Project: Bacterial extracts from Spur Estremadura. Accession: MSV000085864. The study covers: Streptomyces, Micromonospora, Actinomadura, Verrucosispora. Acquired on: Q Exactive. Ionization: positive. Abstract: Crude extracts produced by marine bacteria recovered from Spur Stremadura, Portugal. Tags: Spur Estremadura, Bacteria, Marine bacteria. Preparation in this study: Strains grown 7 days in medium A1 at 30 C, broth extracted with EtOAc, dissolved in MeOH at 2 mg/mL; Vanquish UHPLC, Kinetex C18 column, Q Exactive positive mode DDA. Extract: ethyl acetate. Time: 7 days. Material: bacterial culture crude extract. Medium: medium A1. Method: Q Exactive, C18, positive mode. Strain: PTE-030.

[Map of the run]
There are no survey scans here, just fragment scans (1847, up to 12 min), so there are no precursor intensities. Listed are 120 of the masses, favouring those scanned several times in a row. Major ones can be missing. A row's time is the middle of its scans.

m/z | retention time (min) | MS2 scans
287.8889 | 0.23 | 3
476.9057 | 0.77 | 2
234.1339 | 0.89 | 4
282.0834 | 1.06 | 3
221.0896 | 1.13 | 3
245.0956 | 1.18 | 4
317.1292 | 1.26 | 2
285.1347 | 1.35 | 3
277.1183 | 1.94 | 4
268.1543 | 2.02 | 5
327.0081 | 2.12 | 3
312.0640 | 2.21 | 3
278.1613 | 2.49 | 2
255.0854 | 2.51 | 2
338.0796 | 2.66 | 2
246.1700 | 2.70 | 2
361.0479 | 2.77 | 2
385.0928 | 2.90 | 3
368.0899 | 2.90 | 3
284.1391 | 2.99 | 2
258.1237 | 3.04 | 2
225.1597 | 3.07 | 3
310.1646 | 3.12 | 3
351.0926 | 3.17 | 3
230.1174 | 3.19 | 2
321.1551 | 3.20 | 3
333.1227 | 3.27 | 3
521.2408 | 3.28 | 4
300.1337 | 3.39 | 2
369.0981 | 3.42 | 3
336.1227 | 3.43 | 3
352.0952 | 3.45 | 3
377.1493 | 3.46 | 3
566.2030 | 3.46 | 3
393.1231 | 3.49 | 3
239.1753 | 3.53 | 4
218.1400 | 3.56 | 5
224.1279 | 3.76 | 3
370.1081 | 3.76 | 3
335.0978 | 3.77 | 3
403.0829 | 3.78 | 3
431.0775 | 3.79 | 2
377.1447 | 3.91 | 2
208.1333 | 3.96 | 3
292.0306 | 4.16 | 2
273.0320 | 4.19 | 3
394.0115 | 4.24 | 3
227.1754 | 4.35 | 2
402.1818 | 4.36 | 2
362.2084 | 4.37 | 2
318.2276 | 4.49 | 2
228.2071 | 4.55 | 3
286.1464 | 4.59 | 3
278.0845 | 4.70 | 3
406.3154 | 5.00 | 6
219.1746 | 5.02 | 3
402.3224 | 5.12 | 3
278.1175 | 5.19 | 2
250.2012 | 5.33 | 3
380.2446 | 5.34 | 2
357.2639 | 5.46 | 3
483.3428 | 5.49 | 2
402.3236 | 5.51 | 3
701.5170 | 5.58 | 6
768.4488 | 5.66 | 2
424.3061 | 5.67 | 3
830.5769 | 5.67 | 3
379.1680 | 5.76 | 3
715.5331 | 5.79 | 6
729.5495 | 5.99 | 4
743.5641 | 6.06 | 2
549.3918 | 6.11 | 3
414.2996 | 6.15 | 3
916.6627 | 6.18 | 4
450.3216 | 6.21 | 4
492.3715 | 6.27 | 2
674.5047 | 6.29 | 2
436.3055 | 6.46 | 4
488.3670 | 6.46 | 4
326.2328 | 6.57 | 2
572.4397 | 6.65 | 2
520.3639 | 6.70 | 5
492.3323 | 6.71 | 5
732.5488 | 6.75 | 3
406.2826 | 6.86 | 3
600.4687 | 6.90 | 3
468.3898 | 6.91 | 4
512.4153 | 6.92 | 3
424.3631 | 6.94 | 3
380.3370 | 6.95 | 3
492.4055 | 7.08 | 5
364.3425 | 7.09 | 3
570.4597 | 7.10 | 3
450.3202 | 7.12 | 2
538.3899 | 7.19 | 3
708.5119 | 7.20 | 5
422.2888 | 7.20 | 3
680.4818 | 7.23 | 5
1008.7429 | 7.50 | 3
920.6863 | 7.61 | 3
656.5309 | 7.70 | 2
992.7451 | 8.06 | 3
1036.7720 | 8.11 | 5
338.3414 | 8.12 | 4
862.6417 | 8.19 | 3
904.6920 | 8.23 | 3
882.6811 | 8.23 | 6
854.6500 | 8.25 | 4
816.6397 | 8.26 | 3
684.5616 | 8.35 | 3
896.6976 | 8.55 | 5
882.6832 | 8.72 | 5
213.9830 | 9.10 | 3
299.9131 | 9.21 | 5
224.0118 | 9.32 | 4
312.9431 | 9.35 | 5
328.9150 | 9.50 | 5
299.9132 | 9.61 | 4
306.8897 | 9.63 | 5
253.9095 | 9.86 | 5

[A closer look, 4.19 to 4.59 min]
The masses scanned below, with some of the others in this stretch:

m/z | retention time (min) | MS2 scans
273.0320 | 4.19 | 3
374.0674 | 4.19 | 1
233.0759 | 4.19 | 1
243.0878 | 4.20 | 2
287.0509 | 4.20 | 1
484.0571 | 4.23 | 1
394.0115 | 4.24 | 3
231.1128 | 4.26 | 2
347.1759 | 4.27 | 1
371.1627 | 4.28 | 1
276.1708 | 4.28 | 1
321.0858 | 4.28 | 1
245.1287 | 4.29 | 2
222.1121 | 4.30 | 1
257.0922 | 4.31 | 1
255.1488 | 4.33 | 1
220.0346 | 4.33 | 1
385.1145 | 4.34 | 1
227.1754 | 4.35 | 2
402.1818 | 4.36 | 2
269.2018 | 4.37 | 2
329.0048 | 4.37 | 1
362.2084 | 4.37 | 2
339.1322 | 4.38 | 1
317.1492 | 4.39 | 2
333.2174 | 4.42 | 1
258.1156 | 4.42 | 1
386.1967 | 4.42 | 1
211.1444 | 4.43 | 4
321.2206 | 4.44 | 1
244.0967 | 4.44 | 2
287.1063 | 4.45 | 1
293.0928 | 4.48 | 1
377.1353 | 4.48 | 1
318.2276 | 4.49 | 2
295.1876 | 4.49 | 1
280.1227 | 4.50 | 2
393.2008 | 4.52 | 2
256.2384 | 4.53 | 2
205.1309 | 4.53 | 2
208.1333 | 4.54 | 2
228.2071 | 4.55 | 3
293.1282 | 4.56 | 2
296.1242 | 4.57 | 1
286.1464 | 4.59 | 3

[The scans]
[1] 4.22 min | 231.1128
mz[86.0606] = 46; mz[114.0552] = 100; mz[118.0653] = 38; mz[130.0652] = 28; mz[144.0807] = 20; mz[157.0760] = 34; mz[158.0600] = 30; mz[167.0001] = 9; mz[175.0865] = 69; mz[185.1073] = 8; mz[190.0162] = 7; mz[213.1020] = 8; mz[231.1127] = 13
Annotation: Ion formula C13H15N2O2+; adduct and structure open.
Assigned peaks: 86.0606 C4H8NO+ (C9H7NO lost) | 114.0552 C5H8NO2+ (C8H7N lost) | 118.0653 C8H8N+ (C5H7NO2 lost) | 130.0652 C9H8N+ (C4H7NO2 lost) | 144.0807 C10H10N+ (C3H5NO2 lost) | 157.0760 C10H9N2+ (C3H6O2 lost) | 158.0600 C10H8NO+ (C3H7NO lost) | 175.0865 C10H11N2O+ (C3H4O lost) | 185.1073 C12H13N2+ (CH2O2 lost) | 213.1020 C13H13N2O+ (H2O lost) | 231.1127 C13H15N2O2+ (precursor)

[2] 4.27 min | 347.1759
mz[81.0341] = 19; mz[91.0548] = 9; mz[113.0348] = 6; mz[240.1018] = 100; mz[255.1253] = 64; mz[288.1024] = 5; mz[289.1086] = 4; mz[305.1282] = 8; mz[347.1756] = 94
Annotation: Tentative composition C22H23N2O2+.
Assigned peaks: 81.0341 C5H5O+ | 91.0548 C7H7+ | 113.0348 C4H5N2O2+ | 240.1018 C15H14NO2+ (C7H9N lost) | 255.1253 C16H17NO2+• | 288.1024 C19H14NO2+ (C3H9N lost) | 305.1282 C19H17N2O2+ (C3H6 lost) | 347.1756 C22H23N2O2+ (precursor)

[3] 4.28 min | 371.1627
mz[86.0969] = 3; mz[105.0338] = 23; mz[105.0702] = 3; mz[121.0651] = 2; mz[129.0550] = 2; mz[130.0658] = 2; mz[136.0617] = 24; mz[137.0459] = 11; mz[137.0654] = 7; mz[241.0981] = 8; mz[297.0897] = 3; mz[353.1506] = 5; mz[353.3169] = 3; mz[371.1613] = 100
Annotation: Low-mass fragments fit 130.0658 C9H8N+, 129.0550 C6H9O3+, 121.0651 C8H9O+, 105.0702 C8H9+, 86.0969 C5H12N+. No formula scored well. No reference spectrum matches.

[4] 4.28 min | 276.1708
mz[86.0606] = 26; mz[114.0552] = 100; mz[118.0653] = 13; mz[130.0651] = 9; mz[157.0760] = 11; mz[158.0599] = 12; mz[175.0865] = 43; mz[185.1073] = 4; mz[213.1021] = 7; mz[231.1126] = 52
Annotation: Tentative composition C15H22N3O2+.
Assigned peaks: 86.0606 C4H8NO+ (C11H14N2O lost) | 114.0552 C5H8NO2+ (C10H14N2 lost) | 118.0653 C8H8N+ (C7H14N2O2 lost) | 130.0651 C9H8N+ (C6H14N2O2 lost) | 157.0760 C10H9N2+ (C5H13NO2 lost) | 158.0599 C10H8NO+ (C5H14N2O lost) | 175.0865 C10H11N2O+ (C5H11NO lost) | 185.1073 C12H13N2+ (C3H9NO2 lost) | 213.1021 C13H13N2O+ | 231.1126 C13H15N2O2+ (C2H7N lost)

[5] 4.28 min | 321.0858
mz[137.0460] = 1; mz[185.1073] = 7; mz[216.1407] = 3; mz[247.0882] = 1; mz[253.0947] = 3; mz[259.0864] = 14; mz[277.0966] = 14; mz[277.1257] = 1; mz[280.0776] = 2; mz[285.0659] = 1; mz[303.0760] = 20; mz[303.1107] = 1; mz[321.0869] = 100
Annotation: Neutral losses: H2O to 303.0760, CO2 to 277.0966. Formula candidates: C18H13N2O4+ 0.38. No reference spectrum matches.

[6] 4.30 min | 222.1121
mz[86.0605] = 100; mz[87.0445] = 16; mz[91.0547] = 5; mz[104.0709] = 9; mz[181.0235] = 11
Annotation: [M+H]+ of C12H15NO3, probably 4-[(2-phenylacetyl)amino]butanoic acid, O=C(O)CCCNC(=O)Cc1ccccc1.
Candidates for C12H15NO3 [M+H]+, with the chance of each: 4-[(2-phenylacetyl)amino]butanoic acid, O=C(O)CCCNC(=O)Cc1ccccc1: 72% | something else: 28%
Assigned peaks: 86.0605 C4H8NO+ (C8H8O2 lost) | 87.0445 C4H7O2+ (C8H9NO lost) | 91.0547 C7H7+ benzyl/tropylium | 104.0709 C4H10NO2+ (C8H6O lost)

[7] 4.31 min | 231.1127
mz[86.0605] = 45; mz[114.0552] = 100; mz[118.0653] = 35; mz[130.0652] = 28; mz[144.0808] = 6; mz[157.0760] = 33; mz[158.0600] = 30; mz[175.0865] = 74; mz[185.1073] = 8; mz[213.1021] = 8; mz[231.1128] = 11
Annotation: Ion formula C13H15N2O2+; adduct and structure open. Likely class: Indoles and derivatives.
Assigned peaks: 86.0605 C4H8NO+ (C9H7NO lost) | 114.0552 C5H8NO2+ (C8H7N lost) | 118.0653 C8H8N+ (C5H7NO2 lost) | 130.0652 C9H8N+ (C4H7NO2 lost) | 144.0808 C10H10N+ (C3H5NO2 lost) | 157.0760 C10H9N2+ (C3H6O2 lost) | 158.0600 C10H8NO+ (C3H7NO lost) | 175.0865 C10H11N2O+ (C3H4O lost) | 185.1073 C12H13N2+ (CH2O2 lost) | 213.1021 C13H13N2O+ (H2O lost) | 231.1128 C13H15N2O2+ (precursor)

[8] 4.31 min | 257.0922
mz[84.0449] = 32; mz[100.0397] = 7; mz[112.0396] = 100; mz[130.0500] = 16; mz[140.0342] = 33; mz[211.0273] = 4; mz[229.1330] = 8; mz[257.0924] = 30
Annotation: Likely formula C14H12N2O3 ([M+H]+, ion C14H13N2O3+).
Assigned peaks: 84.0449 C4H6NO+ (C10H7NO2 lost) | 100.0397 C4H6NO2+ (C10H7NO lost) | 112.0396 C5H6NO2+ (C9H7NO lost) | 130.0500 C5H8NO3+ (C9H5N lost) | 140.0342 C6H6NO3+ (C8H7N lost) | 257.0924 C14H13N2O3+ (precursor)

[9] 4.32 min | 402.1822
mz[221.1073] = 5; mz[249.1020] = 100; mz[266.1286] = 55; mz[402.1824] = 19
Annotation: Formula candidates: C24H24N3O3+ 0.42. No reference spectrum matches.

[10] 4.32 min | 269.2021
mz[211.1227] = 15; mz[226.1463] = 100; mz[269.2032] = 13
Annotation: Likely formula C18H24N2 ([M+H]+, ion C18H25N2+).
Candidates for C18H24N2 [M+H]+, with the chance of each: 4-N-phenyl-1-N,4-N-di(propan-2-yl)benzene-1,4-diamine, CC(C)Nc1ccc(N(c2ccccc2)C(C)C)cc1: 22% | N-propan-2-yl-4-[4-(propan-2-ylamino)phenyl]aniline, CC(C)Nc1ccc(-c2ccc(NC(C)C)cc2)cc1: 3% | something else: 75%
Assigned peaks: 211.1227 C14H15N2+ (C4H10 lost) | 226.1463 C15H18N2+• | 269.2032 C18H25N2+ (precursor)

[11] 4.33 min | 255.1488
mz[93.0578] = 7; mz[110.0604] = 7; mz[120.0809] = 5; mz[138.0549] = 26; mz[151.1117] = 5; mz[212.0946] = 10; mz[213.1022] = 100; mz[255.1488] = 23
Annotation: Likely formula C16H18N2O ([M+H]+, ion C16H19N2O+).
Assigned peaks: 110.0604 C6H8NO+ (C10H11N lost) | 120.0809 C8H10N+ (C8H9NO lost) | 151.1117 C10H15O+ (C6H4N2 lost) | 212.0946 C13H12N2O+• | 213.1022 C13H13N2O+ (C3H6 lost) | 255.1488 C16H19N2O+ (precursor)

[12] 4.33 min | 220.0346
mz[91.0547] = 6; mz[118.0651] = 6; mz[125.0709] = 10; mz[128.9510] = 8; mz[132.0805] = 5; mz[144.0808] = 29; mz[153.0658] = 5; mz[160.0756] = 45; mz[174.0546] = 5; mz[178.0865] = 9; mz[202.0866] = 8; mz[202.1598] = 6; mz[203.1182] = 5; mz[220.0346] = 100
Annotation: Likely inorganic or metal-containing ion. This scan alone may not settle the call.

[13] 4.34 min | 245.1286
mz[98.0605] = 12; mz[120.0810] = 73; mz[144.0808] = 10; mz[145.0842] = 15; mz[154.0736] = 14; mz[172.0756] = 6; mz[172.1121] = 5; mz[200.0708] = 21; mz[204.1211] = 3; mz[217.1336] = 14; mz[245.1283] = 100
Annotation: Ion formula C14H17N2O2+; adduct and structure open. Likely class: Carboxylic acids and derivatives.
Assigned peaks: 98.0605 C5H8NO+ (C9H9NO lost) | 120.0810 C8H10N+ (C6H7NO2 lost) | 144.0808 C10H10N+ (C4H7NO2 lost) | 154.0736 C7H10N2O2+• | 172.0756 C11H10NO+ (C3H7NO lost) | 172.1121 C12H14N+ (C2H3NO2 lost) | 200.0708 C12H10NO2+ (C2H7N lost) | 217.1336 C13H17N2O+ (CO lost) | 245.1283 C14H17N2O2+ (precursor)

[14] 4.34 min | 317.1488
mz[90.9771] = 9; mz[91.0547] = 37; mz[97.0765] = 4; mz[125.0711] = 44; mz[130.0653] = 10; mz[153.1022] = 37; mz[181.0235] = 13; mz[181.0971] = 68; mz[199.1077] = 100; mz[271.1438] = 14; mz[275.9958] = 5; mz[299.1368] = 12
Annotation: Likely formula C17H20N2O4 ([M+H]+, ion C17H21N2O4+).
Assigned peaks: 91.0547 C7H7+ | 97.0765 C5H9N2+ | 125.0711 C6H9N2O+ (C11H12O3 lost) | 130.0653 C9H8N+ (C8H13NO4 lost) | 153.1022 C8H13N2O+ (C9H8O3 lost) | 181.0235 C7H5N2O4+ (C10H16 lost) | 181.0971 C9H13N2O2+ (C8H8O2 lost) | 199.1077 C9H15N2O3+ (C8H6O lost) | 271.1438 C16H19N2O2+ (CH2O2 lost)

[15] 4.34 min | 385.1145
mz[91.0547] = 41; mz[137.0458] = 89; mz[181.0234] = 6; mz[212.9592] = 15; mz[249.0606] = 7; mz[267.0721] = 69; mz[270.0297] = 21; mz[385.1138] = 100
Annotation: Low-mass fragments fit 137.0458 C5H5N4O+, 91.0547 C7H7+. Often a marker: 91.0547 (benzyl or tropylium); isomers are possible. No formula scored well. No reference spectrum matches.

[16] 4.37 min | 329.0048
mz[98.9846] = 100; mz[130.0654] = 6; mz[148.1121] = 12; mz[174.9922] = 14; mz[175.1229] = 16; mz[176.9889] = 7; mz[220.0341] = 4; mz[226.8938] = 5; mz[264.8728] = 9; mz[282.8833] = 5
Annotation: Likely formula C10H14N2O4S2 ([M+K]+, ion C10H14KN2O4S2+).
Assigned peaks: 98.9846 C2H4KO2+ | 130.0654 C9H8N+ | 148.1121 C10H14N+ (KNO4S2 lost) | 176.9889 C6H6KN2S+ (C4H8O4S lost)

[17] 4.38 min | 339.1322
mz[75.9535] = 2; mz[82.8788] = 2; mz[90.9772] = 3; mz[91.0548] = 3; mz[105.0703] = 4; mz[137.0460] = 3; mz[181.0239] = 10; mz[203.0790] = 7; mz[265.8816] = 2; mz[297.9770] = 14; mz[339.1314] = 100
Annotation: Appears at about the same time as scan 14, and the two masses fit one molecule, C17H20N2O4, as [M+H]+ there and [M+Na]+ here. That would make the ion C17H20N2NaO4+.

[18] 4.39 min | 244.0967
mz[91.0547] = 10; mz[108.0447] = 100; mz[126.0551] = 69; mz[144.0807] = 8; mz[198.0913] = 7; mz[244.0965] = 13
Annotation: Likely formula C14H13NO3 ([M+H]+, ion C14H14NO3+).
Assigned peaks: 91.0547 C7H7+ (C7H7NO3 lost) | 108.0447 C6H6NO+ (C8H8O2 lost) | 126.0551 C6H8NO2+ (C8H6O lost) | 144.0807 C10H10N+ (C4H4O3 lost) | 198.0913 C13H12NO+ (CH2O2 lost) | 244.0965 C14H14NO3+ (precursor)

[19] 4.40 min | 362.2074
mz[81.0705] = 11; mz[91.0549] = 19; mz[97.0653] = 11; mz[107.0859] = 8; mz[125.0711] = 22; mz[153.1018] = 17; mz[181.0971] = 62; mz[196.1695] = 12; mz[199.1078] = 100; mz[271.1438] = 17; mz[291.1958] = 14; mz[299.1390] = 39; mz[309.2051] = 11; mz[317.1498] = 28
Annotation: Neutral losses: C2H7N to 317.1498, C3H9NO2 to 271.1438. Low-mass fragments fit 125.0711 C6H9N2O+, 107.0859 C8H11+, 97.0653 C6H9O+, 91.0549 C7H7+, 81.0705 C6H9+. Often a marker: 91.0549 (benzyl or tropylium); isomers are possible. Formula candidates: C19H28N3O4+ 0.50. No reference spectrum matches.

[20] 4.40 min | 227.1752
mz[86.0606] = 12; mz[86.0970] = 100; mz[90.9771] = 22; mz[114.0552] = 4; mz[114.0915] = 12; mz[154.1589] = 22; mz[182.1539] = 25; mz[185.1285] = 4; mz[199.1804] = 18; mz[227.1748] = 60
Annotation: Likely formula C12H22N2O2 ([M+H]+, ion C12H23N2O2+). Likely class: Carboxylic acids and derivatives.
Candidates for C12H22N2O2 [M+H]+, with the chance of each: Cyclo(L-leucyl-leucyl), CC(C)CC1NC(=O)C(CC(C)C)NC1=O: 44% | Cyclo-(Leu-Ile), CCC(C)C1N=C(O)C(CC(C)C)N=C1O: 10% | cyclo(L-isoleucyl-isoleucyl), CCC(C)C1NC(=O)C(C(C)CC)NC1=O: 6% | something else: 40%
Assigned peaks: 86.0606 C4H8NO+ (C8H15NO lost) | 86.0970 C5H12N+ (C7H11NO2 lost) | 114.0552 C5H8NO2+ (C7H15N lost) | 114.0915 C6H12NO+ (C6H11NO lost) | 154.1589 C10H20N+ (C2H3NO2 lost) | 182.1539 C11H20NO+ (CH3NO lost) | 185.1285 C9H17N2O2+ (C3H6 lost) | 199.1804 C11H23N2O+ (CO lost) | 227.1748 C12H23N2O2+ (precursor)

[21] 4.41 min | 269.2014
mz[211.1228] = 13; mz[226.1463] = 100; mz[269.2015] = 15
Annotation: Likely formula C18H24N2 ([M+H]+, ion C18H25N2+).
Candidates for C18H24N2 [M+H]+, with the chance of each: 4-N-phenyl-1-N,4-N-di(propan-2-yl)benzene-1,4-diamine, CC(C)Nc1ccc(N(c2ccccc2)C(C)C)cc1: 22% | N-propan-2-yl-4-[4-(propan-2-ylamino)phenyl]aniline, CC(C)Nc1ccc(-c2ccc(NC(C)C)cc2)cc1: 3% | something else: 75%
Assigned peaks: 211.1228 C14H15N2+ (C4H10 lost) | 226.1463 C15H18N2+• | 269.2015 C18H25N2+ (precursor)

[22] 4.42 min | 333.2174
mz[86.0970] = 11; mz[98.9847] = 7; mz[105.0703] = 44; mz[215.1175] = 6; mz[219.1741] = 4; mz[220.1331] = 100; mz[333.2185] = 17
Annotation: Tentative composition C19H29N2O3+.
Assigned peaks: 86.0970 C5H12N+ | 105.0703 C8H9+ | 215.1175 C13H15N2O+ (C6H14O2 lost) | 219.1741 C15H23O+ (C4H6N2O2 lost) | 220.1331 C13H18NO2+ (C6H11NO lost) | 333.2185 C19H29N2O3+ (precursor)

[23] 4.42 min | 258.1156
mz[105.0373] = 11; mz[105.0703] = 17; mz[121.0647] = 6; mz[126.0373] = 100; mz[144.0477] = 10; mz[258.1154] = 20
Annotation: Likely formula C12H19NO3S ([M+H]+, ion C12H20NO3S+).
Assigned peaks: 105.0373 C4H9OS+ (C8H11NO2 lost) | 105.0703 C8H9+ (C4H11NO3S lost) | 121.0647 C8H9O+ (C4H11NO2S lost) | 126.0373 C6H8NS+ (C6H12O3 lost) | 144.0477 C6H10NOS+ (C6H10O2 lost) | 258.1154 C12H20NO3S+ (precursor)

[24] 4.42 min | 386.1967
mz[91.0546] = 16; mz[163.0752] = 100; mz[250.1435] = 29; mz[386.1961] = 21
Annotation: Likely formula C22H27NO5 ([M+H]+, ion C22H28NO5+).
Candidates for C22H27NO5 [M+H]+, with the chance of each: Muramine, COc1cc2c(cc1OC)C(=O)Cc1ccc(OC)c(OC)c1CN(C)CC2: 18% | CC1=C(C(=O)NC(C)c2ccc3c(c2)OCCO3)C2(CCC(C)CC2)OC1=O: 5% | CCOc1ccc(OCCCC(=O)NC(C)c2ccc3c(c2)OCCO3)cc1: 4% | something else: 73%
Assigned peaks: 91.0546 C7H7+ | 163.0752 C10H11O2+ | 250.1435 C14H20NO3+ (C8H8O2 lost) | 386.1961 C22H28NO5+ (precursor)

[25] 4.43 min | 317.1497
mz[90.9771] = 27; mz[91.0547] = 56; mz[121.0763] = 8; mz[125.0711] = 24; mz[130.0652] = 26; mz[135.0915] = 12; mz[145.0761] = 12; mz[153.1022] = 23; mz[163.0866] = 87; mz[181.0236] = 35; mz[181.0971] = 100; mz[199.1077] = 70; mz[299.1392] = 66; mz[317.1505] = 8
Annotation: Ion formula C17H21N2O4+; adduct and structure open.
Assigned peaks: 91.0547 C7H7+ | 121.0763 C7H9N2+ (C10H12O4 lost) | 125.0711 C6H9N2O+ (C11H12O3 lost) | 130.0652 C9H8N+ (C8H13NO4 lost) | 135.0915 C8H11N2+ (C9H10O4 lost) | 145.0761 C9H9N2+ (C8H12O4 lost) | 153.1022 C8H13N2O+ (C9H8O3 lost) | 163.0866 C9H11N2O+ (C8H10O3 lost) | 181.0236 C7H5N2O4+ (C10H16 lost) | 181.0971 C9H13N2O2+ (C8H8O2 lost) | 199.1077 C9H15N2O3+ (C8H6O lost) | 299.1392 C17H19N2O3+ (H2O lost) | 317.1505 C17H21N2O4+ (precursor)

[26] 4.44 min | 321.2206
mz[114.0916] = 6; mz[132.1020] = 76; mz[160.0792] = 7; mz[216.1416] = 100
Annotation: Low-mass fragments fit 132.1020 C6H14NO2+, 114.0916 C6H12NO+. Formula candidates: C15H33N2O3S+ 0.08. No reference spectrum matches.

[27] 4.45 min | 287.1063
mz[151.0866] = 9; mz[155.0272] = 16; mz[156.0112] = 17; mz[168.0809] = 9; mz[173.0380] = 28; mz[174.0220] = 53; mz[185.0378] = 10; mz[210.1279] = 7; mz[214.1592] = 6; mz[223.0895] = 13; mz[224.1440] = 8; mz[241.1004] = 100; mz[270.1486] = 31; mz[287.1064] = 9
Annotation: Neutral losses: CH2O2 to 241.1004, CH2O2 + H2O to 223.0895. Low-mass fragments fit 151.0866 C8H11N2O+. No formula scored well. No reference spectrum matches.

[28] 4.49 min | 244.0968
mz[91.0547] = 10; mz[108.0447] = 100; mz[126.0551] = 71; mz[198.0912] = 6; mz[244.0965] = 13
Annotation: Likely formula C14H13NO3 ([M+H]+, ion C14H14NO3+).
Candidates for C14H13NO3 [M+H]+, with the chance of each: O=C(Cc1ccccc1)Nc1ccc(O)c(O)c1 (in silico): 18% | something else: 82%
Assigned peaks: 91.0547 C7H7+ (C7H7NO3 lost) | 108.0447 C6H6NO+ (C8H8O2 lost) | 126.0551 C6H8NO2+ (C8H6O lost) | 198.0912 C13H12NO+ (CH2O2 lost) | 244.0965 C14H14NO3+ (precursor)

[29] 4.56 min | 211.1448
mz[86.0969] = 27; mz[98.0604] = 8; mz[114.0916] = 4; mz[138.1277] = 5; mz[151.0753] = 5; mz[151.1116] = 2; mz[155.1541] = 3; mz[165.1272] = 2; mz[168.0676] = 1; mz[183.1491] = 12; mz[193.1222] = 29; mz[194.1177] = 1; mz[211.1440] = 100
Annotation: Ion formula C11H19N2O2+; adduct and structure open.
Assigned peaks: 86.0969 C5H12N+ (C6H7NO2 lost) | 98.0604 C5H8NO+ (C6H11NO lost) | 114.0916 C6H12NO+ (C5H7NO lost) | 138.1277 C9H16N+ (C2H3NO2 lost) | 151.0753 C9H11O2+ (C2H8N2 lost) | 151.1116 C10H15O+ (CH4N2O lost) | 155.1541 C9H19N2+ (C2O2 lost) | 183.1491 C10H19N2O+ (CO lost) | 194.1177 C11H16NO2+ (NH3 lost) | 211.1440 C11H19N2O2+ (precursor)

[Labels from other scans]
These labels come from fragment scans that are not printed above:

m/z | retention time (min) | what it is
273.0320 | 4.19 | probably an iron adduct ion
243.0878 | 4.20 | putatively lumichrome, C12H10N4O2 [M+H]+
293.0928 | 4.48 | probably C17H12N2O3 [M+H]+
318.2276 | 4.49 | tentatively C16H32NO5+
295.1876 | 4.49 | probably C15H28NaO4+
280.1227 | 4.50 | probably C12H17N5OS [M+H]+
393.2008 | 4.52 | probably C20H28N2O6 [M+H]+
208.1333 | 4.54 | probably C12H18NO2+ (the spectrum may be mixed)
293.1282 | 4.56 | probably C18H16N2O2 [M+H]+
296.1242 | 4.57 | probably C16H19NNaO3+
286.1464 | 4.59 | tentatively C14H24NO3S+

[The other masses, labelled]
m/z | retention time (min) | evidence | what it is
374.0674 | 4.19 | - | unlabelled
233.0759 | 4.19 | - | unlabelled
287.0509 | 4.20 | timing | probably [M+2Na-H]+ of the molecule that gives 243.0878 (putatively lumichrome)
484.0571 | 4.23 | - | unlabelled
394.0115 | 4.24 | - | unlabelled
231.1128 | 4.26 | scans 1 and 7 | C13H15N2O2+
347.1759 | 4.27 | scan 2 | tentatively C22H23N2O2+
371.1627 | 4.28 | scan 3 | unlabelled
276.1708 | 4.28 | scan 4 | tentatively C15H22N3O2+
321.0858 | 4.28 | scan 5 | unlabelled
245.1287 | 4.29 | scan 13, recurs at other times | C14H17N2O2+ (perhaps background, or a peak's tail)
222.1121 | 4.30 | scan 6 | likely 4-[(2-phenylacetyl)amino]butanoic acid, C12H15NO3 [M+H]+
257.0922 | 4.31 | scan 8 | probably C14H12N2O3 [M+H]+
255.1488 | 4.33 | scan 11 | probably C16H18N2O [M+H]+
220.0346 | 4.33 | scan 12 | probably an inorganic or metal-containing ion
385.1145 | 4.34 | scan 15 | unlabelled
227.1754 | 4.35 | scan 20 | probably C12H22N2O2 [M+H]+
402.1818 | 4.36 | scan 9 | unlabelled
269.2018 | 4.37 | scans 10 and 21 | probably C18H24N2 [M+H]+
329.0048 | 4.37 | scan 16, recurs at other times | probably C10H14N2O4S2 [M+K]+ (perhaps background, or a peak's tail)
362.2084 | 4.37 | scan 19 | unlabelled
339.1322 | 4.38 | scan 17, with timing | probably [M+Na]+ of the molecule that gives 317.1492 (C17H20N2O4)
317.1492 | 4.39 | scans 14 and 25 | probably C17H20N2O4 [M+H]+
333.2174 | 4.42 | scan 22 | tentatively C19H29N2O3+
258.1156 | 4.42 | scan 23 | probably C12H19NO3S [M+H]+
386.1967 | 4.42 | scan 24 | probably C22H27NO5 [M+H]+
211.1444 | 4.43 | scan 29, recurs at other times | C11H19N2O2+ (perhaps background, or a peak's tail)
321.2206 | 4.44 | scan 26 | unlabelled
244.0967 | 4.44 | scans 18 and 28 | probably C14H13NO3 [M+H]+
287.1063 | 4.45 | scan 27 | unlabelled
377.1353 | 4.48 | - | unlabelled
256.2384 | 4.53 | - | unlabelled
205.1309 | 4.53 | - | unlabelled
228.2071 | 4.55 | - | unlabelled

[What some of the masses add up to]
- At 4.20 min, 2 masses probably come from one molecule, putatively lumichrome (C12H10N4O2): 243.0878 [M+H]+ and 287.0509 [M+2Na-H]+.
- At 4.39 min, 2 masses probably come from one molecule, C17H20N2O4: 317.1492 [M+H]+ and 339.1322 [M+Na]+.